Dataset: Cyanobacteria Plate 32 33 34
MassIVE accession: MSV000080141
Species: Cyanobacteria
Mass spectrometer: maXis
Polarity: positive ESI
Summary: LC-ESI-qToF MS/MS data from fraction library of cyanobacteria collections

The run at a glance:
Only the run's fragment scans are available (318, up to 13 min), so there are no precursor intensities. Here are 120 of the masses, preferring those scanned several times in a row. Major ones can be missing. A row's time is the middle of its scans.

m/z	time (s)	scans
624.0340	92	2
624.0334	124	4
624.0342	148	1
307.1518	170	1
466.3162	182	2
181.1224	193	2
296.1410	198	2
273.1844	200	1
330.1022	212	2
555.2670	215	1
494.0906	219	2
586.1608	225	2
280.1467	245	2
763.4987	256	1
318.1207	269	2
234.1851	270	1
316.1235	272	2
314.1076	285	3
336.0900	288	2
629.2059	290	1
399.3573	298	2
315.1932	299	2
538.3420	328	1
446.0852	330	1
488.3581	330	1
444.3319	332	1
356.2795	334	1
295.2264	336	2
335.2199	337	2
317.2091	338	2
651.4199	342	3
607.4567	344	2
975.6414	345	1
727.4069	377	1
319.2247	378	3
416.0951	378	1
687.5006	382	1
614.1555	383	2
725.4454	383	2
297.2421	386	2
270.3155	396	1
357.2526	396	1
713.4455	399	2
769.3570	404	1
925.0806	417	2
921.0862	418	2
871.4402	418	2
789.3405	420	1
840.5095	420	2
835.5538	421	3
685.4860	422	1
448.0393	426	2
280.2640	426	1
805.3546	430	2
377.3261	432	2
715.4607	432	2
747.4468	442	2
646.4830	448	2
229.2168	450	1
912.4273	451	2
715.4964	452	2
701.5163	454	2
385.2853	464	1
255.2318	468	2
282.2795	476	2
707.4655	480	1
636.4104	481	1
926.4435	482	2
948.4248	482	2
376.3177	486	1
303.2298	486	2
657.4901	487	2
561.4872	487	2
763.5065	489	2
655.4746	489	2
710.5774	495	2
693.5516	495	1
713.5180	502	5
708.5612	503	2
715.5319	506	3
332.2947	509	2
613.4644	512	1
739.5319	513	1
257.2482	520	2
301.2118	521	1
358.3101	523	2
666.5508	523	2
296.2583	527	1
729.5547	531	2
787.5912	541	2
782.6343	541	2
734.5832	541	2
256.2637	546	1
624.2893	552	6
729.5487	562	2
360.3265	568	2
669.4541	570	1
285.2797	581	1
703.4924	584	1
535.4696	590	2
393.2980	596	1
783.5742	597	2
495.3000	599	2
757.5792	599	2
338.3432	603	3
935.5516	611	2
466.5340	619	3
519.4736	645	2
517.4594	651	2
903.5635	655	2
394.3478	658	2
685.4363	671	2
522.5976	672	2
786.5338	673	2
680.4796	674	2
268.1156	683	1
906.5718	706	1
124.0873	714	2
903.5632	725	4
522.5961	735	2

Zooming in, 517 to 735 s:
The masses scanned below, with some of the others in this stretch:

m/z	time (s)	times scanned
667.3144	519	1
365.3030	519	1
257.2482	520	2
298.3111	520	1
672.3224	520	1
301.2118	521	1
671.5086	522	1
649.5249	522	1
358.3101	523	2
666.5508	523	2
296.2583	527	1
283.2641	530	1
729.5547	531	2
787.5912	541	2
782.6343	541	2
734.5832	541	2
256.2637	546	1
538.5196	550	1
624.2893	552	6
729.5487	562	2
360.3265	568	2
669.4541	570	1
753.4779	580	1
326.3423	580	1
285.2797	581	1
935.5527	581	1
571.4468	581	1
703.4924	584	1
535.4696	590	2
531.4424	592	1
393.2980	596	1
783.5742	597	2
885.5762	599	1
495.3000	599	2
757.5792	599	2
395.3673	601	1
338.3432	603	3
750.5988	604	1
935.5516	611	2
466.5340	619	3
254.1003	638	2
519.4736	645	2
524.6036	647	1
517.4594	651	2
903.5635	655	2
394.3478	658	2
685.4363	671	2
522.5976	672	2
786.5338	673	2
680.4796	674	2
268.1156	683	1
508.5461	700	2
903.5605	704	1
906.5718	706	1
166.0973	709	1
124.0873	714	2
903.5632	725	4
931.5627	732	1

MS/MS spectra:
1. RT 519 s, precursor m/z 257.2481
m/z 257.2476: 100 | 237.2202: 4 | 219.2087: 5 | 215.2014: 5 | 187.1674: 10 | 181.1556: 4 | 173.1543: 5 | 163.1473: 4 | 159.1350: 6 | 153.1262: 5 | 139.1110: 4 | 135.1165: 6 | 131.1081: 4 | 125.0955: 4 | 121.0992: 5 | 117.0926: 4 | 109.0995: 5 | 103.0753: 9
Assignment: Composition C16H33O2+; not identified further. A better scan would help confirm this.

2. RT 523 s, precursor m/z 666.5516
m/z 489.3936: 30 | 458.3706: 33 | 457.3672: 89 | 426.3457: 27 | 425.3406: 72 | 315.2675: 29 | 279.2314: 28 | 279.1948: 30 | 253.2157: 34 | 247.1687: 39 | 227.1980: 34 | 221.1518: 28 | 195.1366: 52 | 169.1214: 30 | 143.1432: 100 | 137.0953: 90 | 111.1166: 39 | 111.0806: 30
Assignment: Small ions: 111.1166 C8H15+.

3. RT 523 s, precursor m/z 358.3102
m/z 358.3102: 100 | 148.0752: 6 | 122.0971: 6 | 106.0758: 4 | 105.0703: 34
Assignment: Fragment formulas: 148.0752 C9H10NO+, 122.0971 C8H12N+, 105.0703 C8H9+. C24H40NO+; most likely C24H39NO as [M+H]+. No structure assigned.

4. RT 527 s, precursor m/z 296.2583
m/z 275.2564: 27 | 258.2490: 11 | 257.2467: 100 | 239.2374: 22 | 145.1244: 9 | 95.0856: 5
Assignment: Fragments: 257.2467 C16H33O2+, 239.2374 C16H31O+, 95.0856 C7H11+. Ion formula probably C18H34NO2+.

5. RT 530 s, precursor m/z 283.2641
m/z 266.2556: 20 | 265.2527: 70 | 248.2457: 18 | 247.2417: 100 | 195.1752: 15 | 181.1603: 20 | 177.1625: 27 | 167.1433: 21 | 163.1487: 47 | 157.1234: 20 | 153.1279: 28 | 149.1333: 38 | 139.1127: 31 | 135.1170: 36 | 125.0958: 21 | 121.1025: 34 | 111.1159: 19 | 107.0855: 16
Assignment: Composition C18H35O2+; not identified further. Class: Fatty Acyls.

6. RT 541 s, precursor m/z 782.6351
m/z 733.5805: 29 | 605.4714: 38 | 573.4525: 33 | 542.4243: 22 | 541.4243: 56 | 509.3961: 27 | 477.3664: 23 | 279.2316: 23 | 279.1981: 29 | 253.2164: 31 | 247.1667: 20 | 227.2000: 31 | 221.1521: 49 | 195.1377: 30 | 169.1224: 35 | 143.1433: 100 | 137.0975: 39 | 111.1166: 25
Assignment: Small ions: 143.1433 C9H19O+, 111.1166 C8H15+.

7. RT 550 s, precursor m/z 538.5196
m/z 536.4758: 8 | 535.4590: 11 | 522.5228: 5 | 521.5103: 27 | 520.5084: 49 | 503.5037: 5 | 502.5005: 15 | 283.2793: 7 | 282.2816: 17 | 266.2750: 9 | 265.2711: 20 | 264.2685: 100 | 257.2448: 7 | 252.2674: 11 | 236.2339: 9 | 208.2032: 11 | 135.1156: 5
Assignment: Fragments: 520.5084 C34H66NO2+, 502.5005 C34H64NO+, 264.2685 C18H34N+, 252.2674 C17H34N+. Lipid: Cer 18:1;O2/16:0 (C34H67NO3, [M+H]+).

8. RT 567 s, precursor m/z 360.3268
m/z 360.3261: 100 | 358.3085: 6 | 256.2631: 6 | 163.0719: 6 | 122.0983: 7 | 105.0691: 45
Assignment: [M+H]+ of C24H41NO; probably C16 0 N-Acyl 2-phenylethylamine, CCCCCCCCCCCCCCCC(=O)NCCc1ccccc1 or a near isomer. Class: Fatty Acyls.
Chance of each structure for C24H41NO [M+H]+:
- C16 0 N-Acyl 2-phenylethylamine, CCCCCCCCCCCCCCCC(=O)NCCc1ccccc1: 43%
- not listed: 57%

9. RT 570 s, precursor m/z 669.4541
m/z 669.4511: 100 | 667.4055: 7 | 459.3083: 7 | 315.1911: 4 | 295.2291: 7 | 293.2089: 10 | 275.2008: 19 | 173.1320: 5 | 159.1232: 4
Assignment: Small ions: 173.1320 C13H17+, 159.1232 C6H15N4O+.

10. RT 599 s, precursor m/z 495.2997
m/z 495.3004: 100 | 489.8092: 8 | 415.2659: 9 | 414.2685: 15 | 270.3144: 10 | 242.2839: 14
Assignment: Ion formula probably C33H39N2O2+. A better scan would help confirm this.

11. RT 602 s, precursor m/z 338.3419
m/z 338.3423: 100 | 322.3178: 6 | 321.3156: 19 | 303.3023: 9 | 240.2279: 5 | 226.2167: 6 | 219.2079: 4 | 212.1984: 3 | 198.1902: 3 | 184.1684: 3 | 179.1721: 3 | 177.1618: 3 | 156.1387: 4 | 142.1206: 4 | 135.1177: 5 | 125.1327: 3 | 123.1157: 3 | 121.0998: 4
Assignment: C22H44NO+; most likely C22H43NO as [M+H]+. No structure assigned.

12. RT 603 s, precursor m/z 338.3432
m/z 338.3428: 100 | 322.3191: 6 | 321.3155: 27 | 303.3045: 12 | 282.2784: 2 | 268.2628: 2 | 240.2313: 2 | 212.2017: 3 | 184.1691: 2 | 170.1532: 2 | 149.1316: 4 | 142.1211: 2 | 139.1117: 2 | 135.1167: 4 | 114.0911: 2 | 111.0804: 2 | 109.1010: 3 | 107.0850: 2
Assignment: Peaks explained: 321.3155 C22H41O+, 303.3045 C22H39+, 149.1316 C11H17+. Lipid FA 22:1 amide (C22H43NO, [M+H]+); chains and positions are not fixed.

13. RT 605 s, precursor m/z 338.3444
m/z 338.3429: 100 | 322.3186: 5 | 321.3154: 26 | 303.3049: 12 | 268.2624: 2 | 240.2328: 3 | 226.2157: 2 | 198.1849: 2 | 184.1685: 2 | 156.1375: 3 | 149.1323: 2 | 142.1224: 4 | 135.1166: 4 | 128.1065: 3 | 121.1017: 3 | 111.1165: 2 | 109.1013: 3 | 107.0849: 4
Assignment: A weak lead: FA 22:1 amide, C22H43NO, [M+H]+. A better scan would help confirm this.

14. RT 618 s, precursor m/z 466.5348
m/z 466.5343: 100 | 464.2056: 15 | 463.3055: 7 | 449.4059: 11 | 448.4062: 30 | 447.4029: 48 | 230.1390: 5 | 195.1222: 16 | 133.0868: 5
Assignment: Ion formula probably C32H68N+. A better scan would help confirm this. Much of the strong signal is not assigned to this ion.

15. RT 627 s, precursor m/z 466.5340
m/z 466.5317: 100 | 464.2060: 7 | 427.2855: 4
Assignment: Ion formula probably C32H68N+. A better scan would help confirm this.

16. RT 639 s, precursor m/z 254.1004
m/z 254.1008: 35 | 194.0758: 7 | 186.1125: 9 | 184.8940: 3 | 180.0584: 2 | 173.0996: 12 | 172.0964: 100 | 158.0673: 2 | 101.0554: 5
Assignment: C10H17NNaO5+; most likely C10H17NO5 as [M+Na]+. No structure assigned. Class: Carboxylic acids and derivatives. A better scan would help confirm this.
Chance of each structure for C10H17NO5 [M+Na]+:
- 2-[acetyl(2-acetyloxyethyl)amino]ethyl acetate, CC(=O)OCCN(CCOC(C)=O)C(C)=O: 25%
- CC(=O)OC1CN2CCC(O)C2C(O)C1O: 5%
- (2-acetamido-3-acetyloxy-2-methylpropyl) acetate, CC(=O)NC(C)(COC(C)=O)COC(C)=O: 3%
- not listed: 67%

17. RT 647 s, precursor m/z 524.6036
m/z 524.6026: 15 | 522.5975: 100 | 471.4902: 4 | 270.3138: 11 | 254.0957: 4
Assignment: Ion formula probably C36H76N+. The selected precursor is its M+2 isotope peak.

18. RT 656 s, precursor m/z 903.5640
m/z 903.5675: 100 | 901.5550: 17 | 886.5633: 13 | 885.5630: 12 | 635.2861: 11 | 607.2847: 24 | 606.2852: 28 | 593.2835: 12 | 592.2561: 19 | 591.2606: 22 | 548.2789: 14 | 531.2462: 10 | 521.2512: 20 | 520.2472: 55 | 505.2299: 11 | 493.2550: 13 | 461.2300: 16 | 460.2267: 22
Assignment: Ion formula probably C55H75N4O7+. Class: Tetrapyrroles and derivatives. A better scan would help confirm this.

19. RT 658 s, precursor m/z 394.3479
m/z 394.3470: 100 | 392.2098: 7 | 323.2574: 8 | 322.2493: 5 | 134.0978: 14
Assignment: Composition C28H44N+; not identified further. A better scan would help confirm this.

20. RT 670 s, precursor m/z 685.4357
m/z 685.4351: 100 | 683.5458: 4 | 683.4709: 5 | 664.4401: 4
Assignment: Ion formula probably C42H63NaO4P+. Another ion of the same compound would help confirm this.

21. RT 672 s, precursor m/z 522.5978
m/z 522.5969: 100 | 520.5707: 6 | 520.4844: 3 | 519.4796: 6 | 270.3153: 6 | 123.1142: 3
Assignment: Composition C36H76N+; not identified further.

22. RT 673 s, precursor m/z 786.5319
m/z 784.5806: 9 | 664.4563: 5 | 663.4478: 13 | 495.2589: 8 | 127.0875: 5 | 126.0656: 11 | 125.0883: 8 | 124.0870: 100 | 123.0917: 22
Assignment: Small ions: 127.0875 C6H11N2O+, 126.0656 C5H8N3O+, 123.0917 C7H11N2+.

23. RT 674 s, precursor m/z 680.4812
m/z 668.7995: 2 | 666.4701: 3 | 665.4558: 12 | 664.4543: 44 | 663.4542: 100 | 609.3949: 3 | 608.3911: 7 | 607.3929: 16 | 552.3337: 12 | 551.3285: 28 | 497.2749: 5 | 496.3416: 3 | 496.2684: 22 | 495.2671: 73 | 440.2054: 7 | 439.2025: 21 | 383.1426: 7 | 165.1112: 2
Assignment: Likely Tris(2,4-di-tert-butylphenyl)phosphate, CC(C)(C)c1ccc(OP(=O)(Oc2ccc(C(C)(C)C)cc2C(C)(C)C)Oc2ccc(C(C)(C)C)cc2C(C)(C)C)c(C(C)(C)C)c1 (C42H63O4P, [M+NH4]+). Class: Organic phosphoric acids and derivatives.
Chance of each structure for C42H63O4P [M+NH4]+:
- Tris(2,4-di-tert-butylphenyl)phosphate, CC(C)(C)c1ccc(OP(=O)(Oc2ccc(C(C)(C)C)cc2C(C)(C)C)Oc2ccc(C(C)(C)C)cc2C(C)(C)C)c(C(C)(C)C)c1: 79%
- not listed: 21%

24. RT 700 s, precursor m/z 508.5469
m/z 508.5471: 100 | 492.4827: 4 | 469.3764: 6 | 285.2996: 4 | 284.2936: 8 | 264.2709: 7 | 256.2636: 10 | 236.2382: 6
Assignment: Composition C34H70NO+; not identified further. A better scan would help confirm this.
Chance of each structure for C34H69NO [M+H]+:
- N-octadecylhexadecanamide, CCCCCCCCCCCCCCCCCCNC(=O)CCCCCCCCCCCCCCC: 30%
- N-octadecan-9-ylhexadecanamide, CCCCCCCCCCCCCCCC(=O)NC(CCCCCCCC)CCCCCCCCC: 5%
- not listed: 65%

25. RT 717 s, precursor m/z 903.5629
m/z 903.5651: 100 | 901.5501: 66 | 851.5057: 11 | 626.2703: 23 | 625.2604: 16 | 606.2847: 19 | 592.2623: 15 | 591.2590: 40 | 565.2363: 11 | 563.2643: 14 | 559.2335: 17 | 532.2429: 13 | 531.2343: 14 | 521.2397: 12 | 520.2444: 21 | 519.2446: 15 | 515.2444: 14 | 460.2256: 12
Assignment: Ion formula probably C55H75N4O7+. A better scan would help confirm this.

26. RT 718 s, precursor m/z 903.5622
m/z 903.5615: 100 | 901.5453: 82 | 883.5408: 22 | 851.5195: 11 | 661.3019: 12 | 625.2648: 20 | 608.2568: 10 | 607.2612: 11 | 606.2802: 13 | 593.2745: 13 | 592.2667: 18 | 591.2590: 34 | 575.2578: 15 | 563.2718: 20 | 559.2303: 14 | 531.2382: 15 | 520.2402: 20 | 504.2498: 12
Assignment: Ion formula probably C55H75N4O7+. A better scan would help confirm this.

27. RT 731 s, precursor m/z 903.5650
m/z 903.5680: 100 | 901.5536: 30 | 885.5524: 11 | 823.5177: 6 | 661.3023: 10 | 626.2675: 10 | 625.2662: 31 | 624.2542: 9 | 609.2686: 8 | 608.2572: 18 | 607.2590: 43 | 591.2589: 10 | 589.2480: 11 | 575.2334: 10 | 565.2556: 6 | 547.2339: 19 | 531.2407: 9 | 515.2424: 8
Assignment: Fragment formulas: 885.5524 C55H73N4O6+, 625.2662 C35H37N4O7+, 589.2480 C35H33N4O5+, 547.2339 C33H31N4O4+. Ion formula probably C55H75N4O7+. Class: Tetrapyrroles and derivatives.
Chance of each structure for C55H74N4O7 [M+H]+:
- C=Cc1c(C)c2cc3nc(c4c5nc(cc6[nH]c(cc1[nH]2)c(C)c6CC)C(C)=C5C(=O)OC4(O)C(=O)OC)C(CCC(=O)OCC=C(C)CCCC(C)CCCC(C)CCCC(C)C)C3C: 20%
- C=Cc1c(C)c2cc3nc(c4c5nc(cc6[nH]c(cc1[nH]2)c(C)c6CC)C(C)=C5C1(O)OOC41C(=O)OC)C(CCC(=O)OCC=C(C)CCCC(C)CCCC(C)CCCC(C)C)C3C: 8%
- C=Cc1c(C)c2cc3nc(c4c5[nH]c(cc6nc(cc1[nH]2)C(CO)=C6CC)c(C)c5C(=O)C4C(=O)OC)C(O)(CCC(=O)OCC=C(C)CCCC(C)CCCC(C)CCCC(C)C)C3C (in silico): 3%
- not listed: 69%

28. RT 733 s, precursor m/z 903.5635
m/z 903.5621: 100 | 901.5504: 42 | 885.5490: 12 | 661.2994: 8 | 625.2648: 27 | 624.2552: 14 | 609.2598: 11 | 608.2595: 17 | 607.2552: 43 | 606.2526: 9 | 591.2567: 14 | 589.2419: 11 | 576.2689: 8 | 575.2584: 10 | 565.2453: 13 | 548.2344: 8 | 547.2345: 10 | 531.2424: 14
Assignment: Fragment formulas: 625.2648 C35H37N4O7+, 607.2552 C35H35N4O6+, 531.2424 C33H31N4O3+. Ion formula probably C55H75N4O7+. Class: Tetrapyrroles and derivatives.
Chance of each structure for C55H74N4O7 [M+H]+:
- C=Cc1c(C)c2cc3nc(c4c5nc(cc6[nH]c(cc1[nH]2)c(C)c6CC)C(C)=C5C(=O)OC4(O)C(=O)OC)C(CCC(=O)OCC=C(C)CCCC(C)CCCC(C)CCCC(C)C)C3C: 22%
- not listed: 78%

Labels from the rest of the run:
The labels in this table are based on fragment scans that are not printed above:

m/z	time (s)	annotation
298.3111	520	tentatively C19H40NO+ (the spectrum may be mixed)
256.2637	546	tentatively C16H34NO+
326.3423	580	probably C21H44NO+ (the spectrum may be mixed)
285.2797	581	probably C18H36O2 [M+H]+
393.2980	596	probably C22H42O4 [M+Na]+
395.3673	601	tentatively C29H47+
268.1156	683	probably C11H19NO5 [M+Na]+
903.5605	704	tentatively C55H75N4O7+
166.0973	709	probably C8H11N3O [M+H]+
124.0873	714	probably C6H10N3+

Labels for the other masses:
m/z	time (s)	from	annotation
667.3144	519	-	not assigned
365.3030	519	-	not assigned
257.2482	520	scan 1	probably C16H33O2+
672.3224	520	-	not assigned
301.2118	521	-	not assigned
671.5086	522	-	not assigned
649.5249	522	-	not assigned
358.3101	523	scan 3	probably C24H39NO [M+H]+
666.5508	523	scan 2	not assigned
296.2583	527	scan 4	tentatively C18H34NO2+
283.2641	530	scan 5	C18H35O2+
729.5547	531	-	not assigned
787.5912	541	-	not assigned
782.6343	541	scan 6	not assigned
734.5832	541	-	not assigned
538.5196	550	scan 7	Cer 18:1;O2/16:0, C34H67NO3 [M+H]+
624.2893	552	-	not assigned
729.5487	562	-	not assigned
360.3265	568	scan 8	likely C16 0 N-Acyl 2-phenylethylamine or an isomer, C24H41NO [M+H]+
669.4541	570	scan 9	not assigned
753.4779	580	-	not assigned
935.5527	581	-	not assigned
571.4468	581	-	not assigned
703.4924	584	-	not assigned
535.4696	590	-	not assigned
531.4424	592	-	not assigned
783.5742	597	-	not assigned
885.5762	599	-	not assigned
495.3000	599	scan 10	tentatively C33H39N2O2+
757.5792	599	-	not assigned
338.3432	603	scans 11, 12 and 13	FA 22:1 amide, C22H43NO [M+H]+, usually a lab contaminant
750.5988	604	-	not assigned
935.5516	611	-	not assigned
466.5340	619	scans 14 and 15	tentatively C32H68N+ (the spectrum may be mixed)
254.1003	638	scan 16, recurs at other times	probably C10H17NO5 [M+Na]+ (perhaps background, or a peak's tail)
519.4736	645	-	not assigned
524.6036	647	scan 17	perhaps an isotope peak of C36H76N+
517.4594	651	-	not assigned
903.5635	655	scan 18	tentatively C55H75N4O7+
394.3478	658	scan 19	probably C28H44N+
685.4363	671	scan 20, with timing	probably [M+Na]+ of the molecule that gives 680.4796 (likely Tris(2,4-di-tert-butylphenyl)phosphate), usually a lab contaminant
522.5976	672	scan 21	probably C36H76N+
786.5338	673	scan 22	not assigned
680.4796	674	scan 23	likely Tris(2,4-di-tert-butylphenyl)phosphate, C42H63O4P [M+NH4]+, usually a lab contaminant
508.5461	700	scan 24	probably C34H70NO+
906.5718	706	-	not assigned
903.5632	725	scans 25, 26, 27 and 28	tentatively C55H75N4O7+
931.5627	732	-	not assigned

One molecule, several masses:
- At 674 s, 2 masses probably come from one molecule, likely Tris(2,4-di-tert-butylphenyl)phosphate (C42H63O4P), usually a lab contaminant: 680.4796 [M+NH4]+ and 685.4363 [M+Na]+.